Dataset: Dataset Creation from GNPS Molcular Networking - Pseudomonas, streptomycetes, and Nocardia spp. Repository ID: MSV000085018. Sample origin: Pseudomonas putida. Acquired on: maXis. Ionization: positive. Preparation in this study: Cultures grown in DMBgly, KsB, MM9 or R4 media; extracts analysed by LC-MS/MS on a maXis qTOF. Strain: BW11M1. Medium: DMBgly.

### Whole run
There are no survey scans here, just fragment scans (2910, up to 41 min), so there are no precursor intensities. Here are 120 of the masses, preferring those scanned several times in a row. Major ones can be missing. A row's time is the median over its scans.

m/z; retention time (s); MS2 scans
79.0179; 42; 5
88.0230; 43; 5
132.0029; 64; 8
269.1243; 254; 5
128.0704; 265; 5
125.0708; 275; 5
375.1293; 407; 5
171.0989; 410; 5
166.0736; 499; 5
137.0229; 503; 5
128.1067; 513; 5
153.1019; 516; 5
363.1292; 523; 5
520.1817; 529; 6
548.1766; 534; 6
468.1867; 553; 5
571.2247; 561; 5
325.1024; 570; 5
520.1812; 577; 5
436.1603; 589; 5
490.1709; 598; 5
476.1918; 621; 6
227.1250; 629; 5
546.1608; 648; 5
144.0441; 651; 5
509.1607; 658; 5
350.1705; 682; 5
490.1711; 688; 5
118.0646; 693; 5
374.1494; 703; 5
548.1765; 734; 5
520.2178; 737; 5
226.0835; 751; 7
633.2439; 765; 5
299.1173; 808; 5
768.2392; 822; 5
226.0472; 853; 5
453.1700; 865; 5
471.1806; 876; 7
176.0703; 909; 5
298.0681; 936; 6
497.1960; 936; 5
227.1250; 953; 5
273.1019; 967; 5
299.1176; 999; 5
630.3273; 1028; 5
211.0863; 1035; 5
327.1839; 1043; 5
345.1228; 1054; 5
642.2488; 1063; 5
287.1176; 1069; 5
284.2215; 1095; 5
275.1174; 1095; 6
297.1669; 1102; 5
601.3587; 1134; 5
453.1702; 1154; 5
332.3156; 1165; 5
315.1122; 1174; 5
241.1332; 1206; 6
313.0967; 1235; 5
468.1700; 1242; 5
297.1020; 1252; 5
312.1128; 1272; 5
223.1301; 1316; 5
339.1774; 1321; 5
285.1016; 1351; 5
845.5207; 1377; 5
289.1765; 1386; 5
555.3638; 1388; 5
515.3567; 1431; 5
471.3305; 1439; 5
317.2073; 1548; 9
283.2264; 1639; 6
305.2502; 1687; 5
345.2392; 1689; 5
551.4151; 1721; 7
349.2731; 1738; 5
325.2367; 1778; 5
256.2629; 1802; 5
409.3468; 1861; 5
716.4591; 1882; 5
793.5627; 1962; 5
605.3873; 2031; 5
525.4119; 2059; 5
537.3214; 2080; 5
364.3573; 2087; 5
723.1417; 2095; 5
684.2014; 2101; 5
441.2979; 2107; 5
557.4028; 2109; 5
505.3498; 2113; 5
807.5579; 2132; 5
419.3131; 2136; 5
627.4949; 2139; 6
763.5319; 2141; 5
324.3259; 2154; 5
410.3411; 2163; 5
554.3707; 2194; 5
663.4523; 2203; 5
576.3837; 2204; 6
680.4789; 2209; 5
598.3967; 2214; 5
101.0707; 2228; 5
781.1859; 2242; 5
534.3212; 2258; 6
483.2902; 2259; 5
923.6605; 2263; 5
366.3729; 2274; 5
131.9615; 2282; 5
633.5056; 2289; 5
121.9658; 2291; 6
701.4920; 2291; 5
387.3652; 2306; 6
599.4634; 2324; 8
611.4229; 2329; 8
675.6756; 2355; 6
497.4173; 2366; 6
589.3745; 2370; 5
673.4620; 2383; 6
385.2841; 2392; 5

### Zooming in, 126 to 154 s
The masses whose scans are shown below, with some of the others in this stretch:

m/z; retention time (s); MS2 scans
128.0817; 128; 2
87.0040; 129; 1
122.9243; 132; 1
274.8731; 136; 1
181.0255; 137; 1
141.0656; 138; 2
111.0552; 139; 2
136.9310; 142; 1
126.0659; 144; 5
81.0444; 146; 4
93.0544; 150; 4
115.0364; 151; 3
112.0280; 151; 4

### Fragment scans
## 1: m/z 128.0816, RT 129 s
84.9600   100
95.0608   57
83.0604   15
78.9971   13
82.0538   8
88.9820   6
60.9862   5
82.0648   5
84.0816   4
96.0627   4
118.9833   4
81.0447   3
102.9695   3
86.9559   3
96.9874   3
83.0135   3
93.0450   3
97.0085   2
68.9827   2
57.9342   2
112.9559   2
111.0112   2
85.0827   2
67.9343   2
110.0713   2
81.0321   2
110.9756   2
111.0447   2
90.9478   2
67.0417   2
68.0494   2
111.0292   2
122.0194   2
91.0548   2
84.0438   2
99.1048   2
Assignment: C5H10N3O+; most likely C5H9N3O as [M+H]+. No structure assigned. Some main peaks are unassigned, so the spectrum may be mixed.

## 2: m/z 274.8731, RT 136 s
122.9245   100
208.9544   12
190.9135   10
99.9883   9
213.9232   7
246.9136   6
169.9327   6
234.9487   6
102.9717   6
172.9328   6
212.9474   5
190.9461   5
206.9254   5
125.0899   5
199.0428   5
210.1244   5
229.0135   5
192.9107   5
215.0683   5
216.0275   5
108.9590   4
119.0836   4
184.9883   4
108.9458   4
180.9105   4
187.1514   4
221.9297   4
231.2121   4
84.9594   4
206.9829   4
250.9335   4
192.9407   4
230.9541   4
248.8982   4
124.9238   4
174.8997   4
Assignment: Likely inorganic or metal-containing ion.

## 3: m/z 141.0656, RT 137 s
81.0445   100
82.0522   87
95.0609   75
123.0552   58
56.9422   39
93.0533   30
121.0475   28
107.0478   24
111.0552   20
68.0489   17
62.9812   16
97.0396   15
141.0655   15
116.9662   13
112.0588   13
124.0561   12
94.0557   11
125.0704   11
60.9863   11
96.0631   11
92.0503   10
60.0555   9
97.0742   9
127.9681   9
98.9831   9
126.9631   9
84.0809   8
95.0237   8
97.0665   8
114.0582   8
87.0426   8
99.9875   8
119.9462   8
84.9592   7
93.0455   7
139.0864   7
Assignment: C6H9N2O2+; most likely C6H8N2O2 as [M+H]+. No structure assigned.
Chance of each structure for C6H8N2O2 [M+H]+:
- 0.07 imidazole propionate, O=C(O)CCc1c[nH]cn1
- 0.04 3-(1H-imidazol-2-yl)propanoic acid, O=C(O)CCc1ncc[nH]1
- 0.89 other
Assigned peaks:
- m/z 68.0489 C4H6N+ (loss of C2H3NO2)
- m/z 81.0445 C4H5N2+ (loss of C2H4O2)
- m/z 93.0455 C5H5N2+ (loss of CH4O2)
- m/z 95.0237 C4H3N2O+ (loss of C2H6O)
- m/z 95.0609 C5H7N2+ (loss of CH2O2)
- m/z 97.0396 C4H5N2O+ (loss of C2H4O)
- m/z 111.0552 C5H7N2O+ (loss of CH2O)
- m/z 123.0552 C6H7N2O+ (loss of H2O)
- m/z 141.0655 C6H9N2O2+ precursor

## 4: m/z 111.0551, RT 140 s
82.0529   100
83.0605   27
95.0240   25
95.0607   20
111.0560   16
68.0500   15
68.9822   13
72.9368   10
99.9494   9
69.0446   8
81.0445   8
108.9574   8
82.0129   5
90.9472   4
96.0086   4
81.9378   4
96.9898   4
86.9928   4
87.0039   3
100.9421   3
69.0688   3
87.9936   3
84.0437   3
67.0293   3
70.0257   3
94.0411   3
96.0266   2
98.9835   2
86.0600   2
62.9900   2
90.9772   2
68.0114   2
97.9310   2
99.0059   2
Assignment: C5H7N2O+; most likely C5H6N2O as [M+H]+. No structure assigned.
Chance of each structure for C5H6N2O [M+H]+:
- 0.23 Imidazole-4-acetaldehyde, O=CCc1c[nH]cn1
- 0.04 2-imidazol-1-ylacetaldehyde, O=CCn1ccnc1
- 0.73 other
Assigned peaks:
- m/z 68.0500 C4H6N+ (loss of HNCO)
- m/z 69.0446 C3H5N2+ (loss of C2H2O)
- m/z 81.0445 C4H5N2+ (loss of CH2O)
- m/z 83.0605 C4H7N2+ (loss of CO)
- m/z 95.0240 C4H3N2O+ (loss of CH4)
- m/z 111.0560 C5H7N2O+ precursor

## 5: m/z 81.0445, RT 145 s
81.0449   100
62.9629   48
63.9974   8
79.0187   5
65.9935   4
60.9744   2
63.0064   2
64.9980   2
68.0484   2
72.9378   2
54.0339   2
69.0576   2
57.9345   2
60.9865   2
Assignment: Ion formula probably C4H5N2+. May be an in-source fragment.

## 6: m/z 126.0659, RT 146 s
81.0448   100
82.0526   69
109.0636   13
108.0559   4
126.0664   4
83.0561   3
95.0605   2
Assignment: [M+H]+ of C5H7N3O; best candidate, uncertain: (NE)-N-[2-(1H-imidazol-5-yl)ethylidene]hydroxylamine, ON=CCc1cnc[nH]1.
Chance of each structure for C5H7N3O [M+H]+:
- 0.56 (NE)-N-[2-(1H-imidazol-5-yl)ethylidene]hydroxylamine, ON=CCc1cnc[nH]1
- 0.44 other
Assigned peaks:
- m/z 81.0448 C4H5N2+ (loss of CH3NO)
- m/z 108.0559 C5H6N3+ (loss of H2O)
- m/z 109.0636 C5H7N3+•
- m/z 126.0664 C5H8N3O+ precursor

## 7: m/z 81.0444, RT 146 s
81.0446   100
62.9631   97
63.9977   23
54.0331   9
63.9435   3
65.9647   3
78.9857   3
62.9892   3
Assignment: Ion formula probably C4H5N2+. May be an in-source fragment.

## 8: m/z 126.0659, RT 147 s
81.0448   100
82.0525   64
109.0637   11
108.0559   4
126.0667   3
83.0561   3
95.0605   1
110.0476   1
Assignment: [M+H]+ of C5H7N3O; best candidate, uncertain: (NE)-N-[2-(1H-imidazol-5-yl)ethylidene]hydroxylamine, ON=CCc1cnc[nH]1.
Chance of each structure for C5H7N3O [M+H]+:
- 0.56 (NE)-N-[2-(1H-imidazol-5-yl)ethylidene]hydroxylamine, ON=CCc1cnc[nH]1
- 0.44 other
Assigned peaks:
- m/z 81.0448 C4H5N2+ (loss of CH3NO)
- m/z 108.0559 C5H6N3+ (loss of H2O)
- m/z 109.0637 C5H7N3+•
- m/z 126.0667 C5H8N3O+ precursor

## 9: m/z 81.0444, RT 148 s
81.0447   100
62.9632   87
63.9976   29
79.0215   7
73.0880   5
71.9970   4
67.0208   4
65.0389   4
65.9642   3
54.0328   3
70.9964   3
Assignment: Ion formula probably C4H5N2+. May be an in-source fragment.

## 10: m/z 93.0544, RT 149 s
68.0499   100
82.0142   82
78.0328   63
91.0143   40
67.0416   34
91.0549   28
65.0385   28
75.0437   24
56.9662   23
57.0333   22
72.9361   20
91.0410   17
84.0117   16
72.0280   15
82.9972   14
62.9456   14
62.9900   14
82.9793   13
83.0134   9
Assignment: C3H9O3+; most likely C3H8O3 as [M+H]+. No structure assigned. Some main peaks are unassigned, so the spectrum may be mixed.

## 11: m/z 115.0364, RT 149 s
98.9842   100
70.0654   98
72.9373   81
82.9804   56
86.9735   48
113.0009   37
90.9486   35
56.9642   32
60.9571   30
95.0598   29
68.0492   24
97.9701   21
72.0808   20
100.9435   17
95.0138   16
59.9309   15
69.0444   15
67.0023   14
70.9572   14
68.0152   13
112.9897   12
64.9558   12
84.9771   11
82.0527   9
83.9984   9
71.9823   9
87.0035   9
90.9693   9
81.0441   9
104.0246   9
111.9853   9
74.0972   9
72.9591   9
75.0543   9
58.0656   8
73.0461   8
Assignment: Comes out with scan 10, and together they fit one molecule, C3H8O3, as [M+H]+ there and [M+Na]+ here. Without that clue: By mass alone: 69.0444 C3H5N2+. Formula: undetermined. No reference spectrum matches.

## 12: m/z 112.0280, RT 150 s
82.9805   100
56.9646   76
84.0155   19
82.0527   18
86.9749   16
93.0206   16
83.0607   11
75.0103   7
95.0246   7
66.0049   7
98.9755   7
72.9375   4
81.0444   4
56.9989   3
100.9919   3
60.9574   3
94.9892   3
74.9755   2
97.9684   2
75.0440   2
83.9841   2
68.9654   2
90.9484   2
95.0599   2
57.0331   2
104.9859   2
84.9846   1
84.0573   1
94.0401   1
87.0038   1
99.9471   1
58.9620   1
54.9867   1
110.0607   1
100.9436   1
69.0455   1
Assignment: By mass alone: 95.0246 C4H3N2O+. Formula: undetermined. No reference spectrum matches.

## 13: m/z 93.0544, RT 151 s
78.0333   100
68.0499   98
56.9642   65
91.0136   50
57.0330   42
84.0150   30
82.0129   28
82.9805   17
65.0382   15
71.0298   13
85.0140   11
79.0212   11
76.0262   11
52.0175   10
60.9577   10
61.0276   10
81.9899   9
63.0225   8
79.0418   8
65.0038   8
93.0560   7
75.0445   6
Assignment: Composition C3H9O3+; not identified further. Some main peaks are unassigned, so the spectrum may be mixed.

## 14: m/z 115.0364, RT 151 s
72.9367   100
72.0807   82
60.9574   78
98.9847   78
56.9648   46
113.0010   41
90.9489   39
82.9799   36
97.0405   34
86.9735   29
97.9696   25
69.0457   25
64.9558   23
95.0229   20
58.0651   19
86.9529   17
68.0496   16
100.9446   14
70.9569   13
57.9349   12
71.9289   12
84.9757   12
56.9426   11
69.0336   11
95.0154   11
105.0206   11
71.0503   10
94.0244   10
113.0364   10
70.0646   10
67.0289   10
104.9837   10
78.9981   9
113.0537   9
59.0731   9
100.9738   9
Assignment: Elutes with scan 10, and the two masses fit one molecule, C3H8O3, as [M+H]+ there and [M+Na]+ here. That would make the ion C3H8NaO3+.

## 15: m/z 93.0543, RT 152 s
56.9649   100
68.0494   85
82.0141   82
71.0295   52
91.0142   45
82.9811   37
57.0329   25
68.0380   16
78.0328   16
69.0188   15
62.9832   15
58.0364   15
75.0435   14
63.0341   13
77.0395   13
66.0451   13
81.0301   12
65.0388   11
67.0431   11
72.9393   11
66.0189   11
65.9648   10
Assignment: Composition C3H9O3+; not identified further. Some main peaks are unassigned, so the spectrum may be mixed.

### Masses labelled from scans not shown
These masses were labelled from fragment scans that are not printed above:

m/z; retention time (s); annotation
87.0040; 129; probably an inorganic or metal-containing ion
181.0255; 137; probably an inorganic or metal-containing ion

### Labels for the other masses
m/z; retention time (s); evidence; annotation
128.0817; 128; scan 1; probably C5H9N3O [M+H]+ (the spectrum may be mixed)
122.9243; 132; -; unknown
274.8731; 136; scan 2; probably an inorganic or metal-containing ion
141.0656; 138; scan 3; probably C6H8N2O2 [M+H]+
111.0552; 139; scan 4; probably C5H6N2O [M+H]+
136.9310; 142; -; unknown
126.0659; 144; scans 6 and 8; tentatively (NE)-N-[2-(1H-imidazol-5-yl)ethylidene]hydroxylamine, C5H7N3O [M+H]+
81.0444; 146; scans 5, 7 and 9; tentatively C4H5N2+
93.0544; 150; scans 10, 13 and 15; probably C3H8O3 [M+H]+ (the spectrum may be mixed)
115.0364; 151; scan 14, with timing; probably [M+Na]+ of the molecule that gives 93.0544 (C3H8O3)
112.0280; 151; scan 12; unknown

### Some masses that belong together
- At 150 s, 2 masses probably come from one molecule, C3H8O3: 93.0544 [M+H]+ and 115.0364 [M+Na]+.